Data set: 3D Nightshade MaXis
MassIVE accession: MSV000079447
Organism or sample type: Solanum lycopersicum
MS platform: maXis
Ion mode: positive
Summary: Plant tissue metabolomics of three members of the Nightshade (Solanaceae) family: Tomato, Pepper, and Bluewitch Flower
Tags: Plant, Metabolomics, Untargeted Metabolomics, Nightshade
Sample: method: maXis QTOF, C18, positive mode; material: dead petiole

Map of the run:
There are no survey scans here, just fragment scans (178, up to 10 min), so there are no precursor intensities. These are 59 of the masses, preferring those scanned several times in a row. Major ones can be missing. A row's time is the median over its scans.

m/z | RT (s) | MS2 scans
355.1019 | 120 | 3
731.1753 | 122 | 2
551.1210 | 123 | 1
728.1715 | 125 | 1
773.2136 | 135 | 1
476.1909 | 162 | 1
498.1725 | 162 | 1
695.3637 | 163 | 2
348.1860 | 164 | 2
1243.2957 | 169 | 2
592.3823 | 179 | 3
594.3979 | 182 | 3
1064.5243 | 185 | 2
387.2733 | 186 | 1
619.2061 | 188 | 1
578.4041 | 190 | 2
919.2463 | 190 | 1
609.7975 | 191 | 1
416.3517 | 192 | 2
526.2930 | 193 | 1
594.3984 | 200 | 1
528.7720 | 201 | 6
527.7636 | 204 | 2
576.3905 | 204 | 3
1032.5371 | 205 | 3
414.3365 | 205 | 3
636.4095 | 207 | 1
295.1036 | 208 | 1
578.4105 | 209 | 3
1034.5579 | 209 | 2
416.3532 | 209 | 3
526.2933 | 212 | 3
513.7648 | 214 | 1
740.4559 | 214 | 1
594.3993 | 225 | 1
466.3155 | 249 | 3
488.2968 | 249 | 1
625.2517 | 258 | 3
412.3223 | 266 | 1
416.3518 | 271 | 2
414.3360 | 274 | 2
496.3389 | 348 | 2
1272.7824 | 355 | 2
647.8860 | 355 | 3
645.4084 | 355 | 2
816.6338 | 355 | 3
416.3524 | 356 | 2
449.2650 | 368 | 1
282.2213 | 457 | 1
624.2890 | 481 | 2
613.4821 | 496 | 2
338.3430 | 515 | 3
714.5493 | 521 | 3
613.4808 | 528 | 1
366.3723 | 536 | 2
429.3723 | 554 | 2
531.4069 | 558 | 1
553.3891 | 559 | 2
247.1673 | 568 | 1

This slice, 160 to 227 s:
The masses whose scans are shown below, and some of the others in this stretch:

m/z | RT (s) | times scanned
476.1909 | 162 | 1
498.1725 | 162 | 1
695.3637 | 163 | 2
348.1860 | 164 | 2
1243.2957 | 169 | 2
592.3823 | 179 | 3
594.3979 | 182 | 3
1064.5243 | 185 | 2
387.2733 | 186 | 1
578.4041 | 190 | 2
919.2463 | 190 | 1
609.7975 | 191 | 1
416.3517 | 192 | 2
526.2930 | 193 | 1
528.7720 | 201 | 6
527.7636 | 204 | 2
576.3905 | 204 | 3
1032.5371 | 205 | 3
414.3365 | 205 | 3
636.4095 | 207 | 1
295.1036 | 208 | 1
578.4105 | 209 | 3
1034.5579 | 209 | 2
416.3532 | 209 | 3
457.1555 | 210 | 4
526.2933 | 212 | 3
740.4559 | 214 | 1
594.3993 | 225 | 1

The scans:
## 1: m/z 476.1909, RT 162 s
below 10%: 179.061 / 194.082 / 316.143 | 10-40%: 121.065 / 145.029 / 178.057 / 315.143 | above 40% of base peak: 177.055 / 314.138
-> Likely formula C24H29NO9 ([M+H]+, ion C24H30NO9+). Confidence 0.98.
Ranked candidates for C24H29NO9 [M+H]+:
- COc1cc(C=CC(=O)NCCc2ccc(O)cc2)ccc1OC1OC(CO)C(O)C(O)C1O: 0.47
- N-feruloyl tyramine-4-O-glucoside, COc1cc(C=CC(=O)NCCc2ccc(OC3OC(CO)C(O)C(O)C3O)cc2)ccc1O: 0.30
- other: 0.23
Fragment ions:
- 121.065: C8H9O+
- 145.029: C9H5O2+
- 177.055: C10H9O3+
- 314.138: C18H20NO4+

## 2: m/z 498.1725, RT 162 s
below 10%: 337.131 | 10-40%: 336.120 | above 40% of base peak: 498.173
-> Appears at about the same time as scan 1, and together they fit one molecule, C24H29NO9, as [M+H]+ there and [M+Na]+ here. Tentatively COc1cc(C=CC(=O)NCCc2ccc(O)cc2)ccc1OC1OC(CO)C(O)C(O)C1O or a related isomer (C24H29NO9, [M+Na]+). Confidence 0.52.
Ranked candidates for C24H29NO9 [M+Na]+:
- COc1cc(C=CC(=O)NCCc2ccc(O)cc2)ccc1OC1OC(CO)C(O)C(O)C1O: 0.07
- COc1cc2c(cc1OC1OC(CO)C(O)C(O)C1O)CCN1C(=O)C=C3C=CC(OC)CC321: 0.07
- other: 0.86
Fragment ions:
- 336.120: C18H19NNaO4+
- 498.173: precursor

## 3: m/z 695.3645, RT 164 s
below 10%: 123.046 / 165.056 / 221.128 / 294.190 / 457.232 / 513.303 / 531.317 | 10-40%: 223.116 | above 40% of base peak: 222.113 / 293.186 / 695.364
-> Likely formula C37H50N4O9 ([M+H]+, ion C37H51N4O9+). Confidence 0.99. Class: Phenols.
Ranked candidates for C37H50N4O9 [M+H]+:
- NCCCN(CCCCN(CCCNC(=O)CCc1ccc(O)c(O)c1)C(=O)CCc1ccc(O)c(O)c1)C(=O)CCc1ccc(O)c(O)c1: 0.19
- O=C(CCc1ccc(O)c(O)c1)NCCCNCCCCN(CCCNC(=O)CCc1ccc(O)c(O)c1)C(=O)CCc1ccc(O)c(O)c1 (in silico): 0.19
- other: 0.62
Fragment ions:
- 221.128: C12H17N2O2+
- 222.113: C12H16NO3+
- 293.186: C16H25N2O3+
- 695.364: precursor

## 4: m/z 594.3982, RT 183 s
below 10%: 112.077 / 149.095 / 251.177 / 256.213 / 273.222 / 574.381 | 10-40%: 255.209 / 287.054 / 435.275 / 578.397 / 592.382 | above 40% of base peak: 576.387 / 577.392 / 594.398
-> Likely formula C33H55NO8 ([M+H]+, ion C33H56NO8+). Confidence 0.90. Class: Steroids and steroid derivatives.
Ranked candidates for C33H55NO8 [M+H]+:
- CC1CNC2(OC3CC4C5CCC6CC(OC7OC(CO)C(O)C(O)C7O)CCC6(C)C5CCC4(C)C3C2C)C(O)C1 (in silico): 0.18
- other: 0.82
Fragment ions:
- 112.077: C6H10NO+
- 273.222: C19H29O+
- 287.054: C15H11O6+
- 435.275: C25H39O6+
- 576.387: C33H54NO7+ (H2O lost)
- 594.398: precursor

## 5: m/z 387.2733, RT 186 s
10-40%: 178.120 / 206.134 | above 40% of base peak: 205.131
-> The ion is C20H36N4NaO2+. Confidence 0.98.
Fragment ions:
- 178.120: C9H17NNaO+
- 205.131: C10H18N2NaO+

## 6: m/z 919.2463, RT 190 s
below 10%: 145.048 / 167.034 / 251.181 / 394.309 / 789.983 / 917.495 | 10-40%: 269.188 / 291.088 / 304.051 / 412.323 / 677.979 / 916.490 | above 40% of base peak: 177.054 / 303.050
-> The ion is C42H47O23+. Confidence 0.92. Class: Flavonoids.
Fragment ions:
- 167.034: C8H7O4+
- 177.054: C10H9O3+
- 251.181: C19H23+
- 291.088: C15H15O6+
- 303.050: C15H11O7+

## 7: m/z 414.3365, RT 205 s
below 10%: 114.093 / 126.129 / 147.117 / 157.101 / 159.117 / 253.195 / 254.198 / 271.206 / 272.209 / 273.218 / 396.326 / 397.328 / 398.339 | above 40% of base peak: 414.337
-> Putatively Solasodine (C27H43NO2, [M+H]+): CC1CCC2(NC1)OC1CC3C4CC=C5CC(O)CCC5(C)C4CCC3(C)C1C2C.
Fragment ions:
- 126.129: C8H16N+
- 147.117: C11H15+
- 157.101: C12H13+
- 159.117: C12H15+
- 253.195: C19H25+
- 271.206: C19H27O+
- 396.326: C27H42NO+ (H2O lost)
- 414.337: precursor

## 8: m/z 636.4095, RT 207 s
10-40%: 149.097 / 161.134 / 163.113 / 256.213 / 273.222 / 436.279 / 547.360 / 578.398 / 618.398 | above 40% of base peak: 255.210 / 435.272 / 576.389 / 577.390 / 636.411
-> Likely formula C35H57NO9 ([M+H]+, ion C35H58NO9+). Confidence 0.94.
Ranked candidates for C35H57NO9 [M+H]+:
- CC(=O)OC1CC(C)CNC12OC1CC3C4CCC5CC(OC6OC(CO)C(O)C(O)C6O)CCC5(C)C4CCC3(C)C1C2C (in silico): 0.19
- other: 0.81
Fragment ions:
- 149.097: C10H13O+
- 161.134: C12H17+
- 163.113: C11H15O+
- 255.210: C19H27+
- 273.222: C19H29O+
- 435.272: C25H39O6+
- 547.360: C32H51O7+ (C3H7NO2 lost)
- 576.389: C33H54NO7+ (C2H4O2 lost)
- 618.398: C35H56NO8+ (H2O lost)
- 636.411: precursor

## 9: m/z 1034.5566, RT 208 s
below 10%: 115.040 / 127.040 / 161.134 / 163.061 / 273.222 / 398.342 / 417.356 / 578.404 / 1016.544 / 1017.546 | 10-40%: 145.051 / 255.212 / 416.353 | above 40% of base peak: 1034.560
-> Tentative: Tomatine (C50H83NO21, [M+H]+), CC1CCC2(NC1)OC1CC3C4CCC5CC(OC6OC(CO)C(OC7OC(CO)C(O)C(OC8OCC(O)C(O)C8O)C7OC7OC(CO)C(O)C(O)C7O)C(O)C6O)CCC5(C)C4CCC3(C)C1C2C, or a close isomer.
Fragment ions:
- 115.040: C5H7O3+
- 127.040: C6H7O3+
- 145.051: C6H9O4+
- 161.134: C12H17+
- 163.061: C6H11O5+
- 255.212: C19H27+
- 273.222: C19H29O+
- 398.342: C27H44NO+
- 416.353: C27H46NO2+
- 1016.544: C50H82NO20+ (H2O lost)
- 1034.560: precursor

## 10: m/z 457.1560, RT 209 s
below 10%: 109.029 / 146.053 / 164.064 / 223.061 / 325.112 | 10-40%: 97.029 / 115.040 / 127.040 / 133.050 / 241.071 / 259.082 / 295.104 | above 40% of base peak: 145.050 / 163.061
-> The ion is C17H29O14+. Confidence 0.97. Class: Organooxygen compounds.
Fragment ions:
- 97.029: C5H5O2+
- 109.029: C6H5O2+
- 115.040: C5H7O3+
- 127.040: C6H7O3+
- 133.050: C5H9O4+
- 145.050: C6H9O4+
- 163.061: C6H11O5+
- 223.061: C11H11O5+
- 241.071: C11H13O6+
- 259.082: C11H15O7+
- 295.104: C11H19O9+
- 325.112: C12H21O10+

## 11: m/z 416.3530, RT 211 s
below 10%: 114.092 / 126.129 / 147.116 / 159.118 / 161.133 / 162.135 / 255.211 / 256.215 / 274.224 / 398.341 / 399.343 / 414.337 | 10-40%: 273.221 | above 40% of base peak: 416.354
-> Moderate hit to Tomatidine, CC1CCC2(NC1)OC1CC3C4CCC5CC(O)CCC5(C)C4CCC3(C)C1C2C; C27H45NO2 as [M+H]+. The formula is firmer than the structure.
Fragment ions:
- 114.092: C6H12NO+
- 126.129: C8H16N+
- 147.116: C11H15+
- 159.118: C12H15+
- 161.133: C12H17+
- 255.211: C19H27+
- 273.221: C19H29O+
- 398.341: C27H44NO+ (H2O lost)
- 416.354: precursor

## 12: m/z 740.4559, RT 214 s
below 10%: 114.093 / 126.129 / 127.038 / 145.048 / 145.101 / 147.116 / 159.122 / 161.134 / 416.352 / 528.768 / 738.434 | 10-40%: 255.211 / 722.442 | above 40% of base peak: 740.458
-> Likely formula C39H65NO12 ([M+H]+, ion C39H66NO12+). Confidence 0.92. Class: Steroids and steroid derivatives.
Ranked candidates for C39H65NO12 [M+H]+:
- gamma-Tomatine, CC1CCC2(NC1)OC1CC3C4CCC5CC(OC6OC(CO)C(OC7OC(CO)C(O)C(O)C7O)C(O)C6O)CCC5(C)C4CCC3(C)C1C2C: 0.16
- CC1CCC2(NC1)OC1CC3C4CCC5CC(OC6OC(CO)C(O)C(O)C6OC6OC(CO)C(O)C(O)C6O)CCC5(C)C4CCC3(C)C1C2C (in silico): 0.05
- CC1CCC2(NC1)OC1CC3C4CCC5CC(OC6OC(CO)C(O)C(OC7OC(CO)C(O)C(O)C7O)C6O)CCC5(C)C4CCC3(C)C1C2C (in silico): 0.04
- other: 0.75
Fragment ions:
- 126.129: C8H16N+
- 127.038: C6H7O3+
- 145.101: C11H13+
- 147.116: C11H15+
- 161.134: C12H17+
- 255.211: C19H27+
- 416.352: C27H46NO2+
- 740.458: precursor

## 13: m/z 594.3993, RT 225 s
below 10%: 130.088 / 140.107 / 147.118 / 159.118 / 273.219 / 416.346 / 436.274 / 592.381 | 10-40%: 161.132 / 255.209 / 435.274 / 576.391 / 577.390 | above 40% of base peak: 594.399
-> Likely formula C33H55NO8 ([M+H]+, ion C33H56NO8+). Confidence 0.91.
Ranked candidates for C33H55NO8 [M+H]+:
- CC1CNC2(OC3CC4C5CCC6CC(OC7OC(CO)C(O)C(O)C7O)CCC6(C)C5CCC4(C)C3C2C)C(O)C1 (in silico): 0.18
- other: 0.82
Fragment ions:
- 140.107: C8H14NO+
- 147.118: C11H15+
- 159.118: C12H15+
- 161.132: C12H17+
- 255.209: C19H27+
- 435.274: C25H39O6+
- 576.391: C33H54NO7+ (H2O lost)
- 594.399: precursor

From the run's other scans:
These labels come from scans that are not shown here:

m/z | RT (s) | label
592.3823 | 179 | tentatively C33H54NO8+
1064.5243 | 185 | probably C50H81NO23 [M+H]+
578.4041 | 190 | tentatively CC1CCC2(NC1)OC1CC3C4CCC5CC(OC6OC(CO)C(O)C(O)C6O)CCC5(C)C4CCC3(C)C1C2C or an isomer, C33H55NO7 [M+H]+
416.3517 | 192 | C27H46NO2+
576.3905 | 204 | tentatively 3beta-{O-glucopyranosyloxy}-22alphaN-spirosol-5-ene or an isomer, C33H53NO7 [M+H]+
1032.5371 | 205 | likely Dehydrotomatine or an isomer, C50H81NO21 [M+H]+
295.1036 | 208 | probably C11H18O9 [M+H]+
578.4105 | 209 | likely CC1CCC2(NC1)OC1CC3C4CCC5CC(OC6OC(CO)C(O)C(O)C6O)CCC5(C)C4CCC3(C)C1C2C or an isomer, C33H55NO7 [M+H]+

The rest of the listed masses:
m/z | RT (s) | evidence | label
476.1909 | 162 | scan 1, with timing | probably [M+H]+ of the molecule that gives 498.1725 (C24H29NO9)
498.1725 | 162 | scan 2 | tentatively COc1cc(C=CC(=O)NCCc2ccc(O)cc2)ccc1OC1OC(CO)C(O)C(O)C1O or an isomer, C24H29NO9 [M+Na]+
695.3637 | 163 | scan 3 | probably C37H50N4O9 [M+H]+
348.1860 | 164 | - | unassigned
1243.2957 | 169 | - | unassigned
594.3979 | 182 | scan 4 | probably C33H55NO8 [M+H]+
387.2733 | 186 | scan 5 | C20H36N4NaO2+
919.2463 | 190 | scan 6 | C42H47O23+
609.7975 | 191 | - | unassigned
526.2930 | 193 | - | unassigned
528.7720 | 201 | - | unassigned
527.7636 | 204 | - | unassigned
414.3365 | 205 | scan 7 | putatively Solasodine, C27H43NO2 [M+H]+
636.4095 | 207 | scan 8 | probably C35H57NO9 [M+H]+
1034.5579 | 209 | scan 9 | tentatively Tomatine or an isomer, C50H83NO21 [M+H]+
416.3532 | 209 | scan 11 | tentatively Tomatidine or an isomer, C27H45NO2 [M+H]+
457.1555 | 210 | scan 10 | C17H29O14+
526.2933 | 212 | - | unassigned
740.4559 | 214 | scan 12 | probably C39H65NO12 [M+H]+
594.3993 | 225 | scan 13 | probably C33H55NO8 [M+H]+

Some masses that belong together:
- At 162 s, 2 masses probably come from one molecule, tentatively COc1cc(C=CC(=O)NCCc2ccc(O)cc2)ccc1OC1OC(CO)C(O)C(O)C1O or an isomer (C24H29NO9): 498.1725 [M+Na]+ and 476.1909 [M+H]+.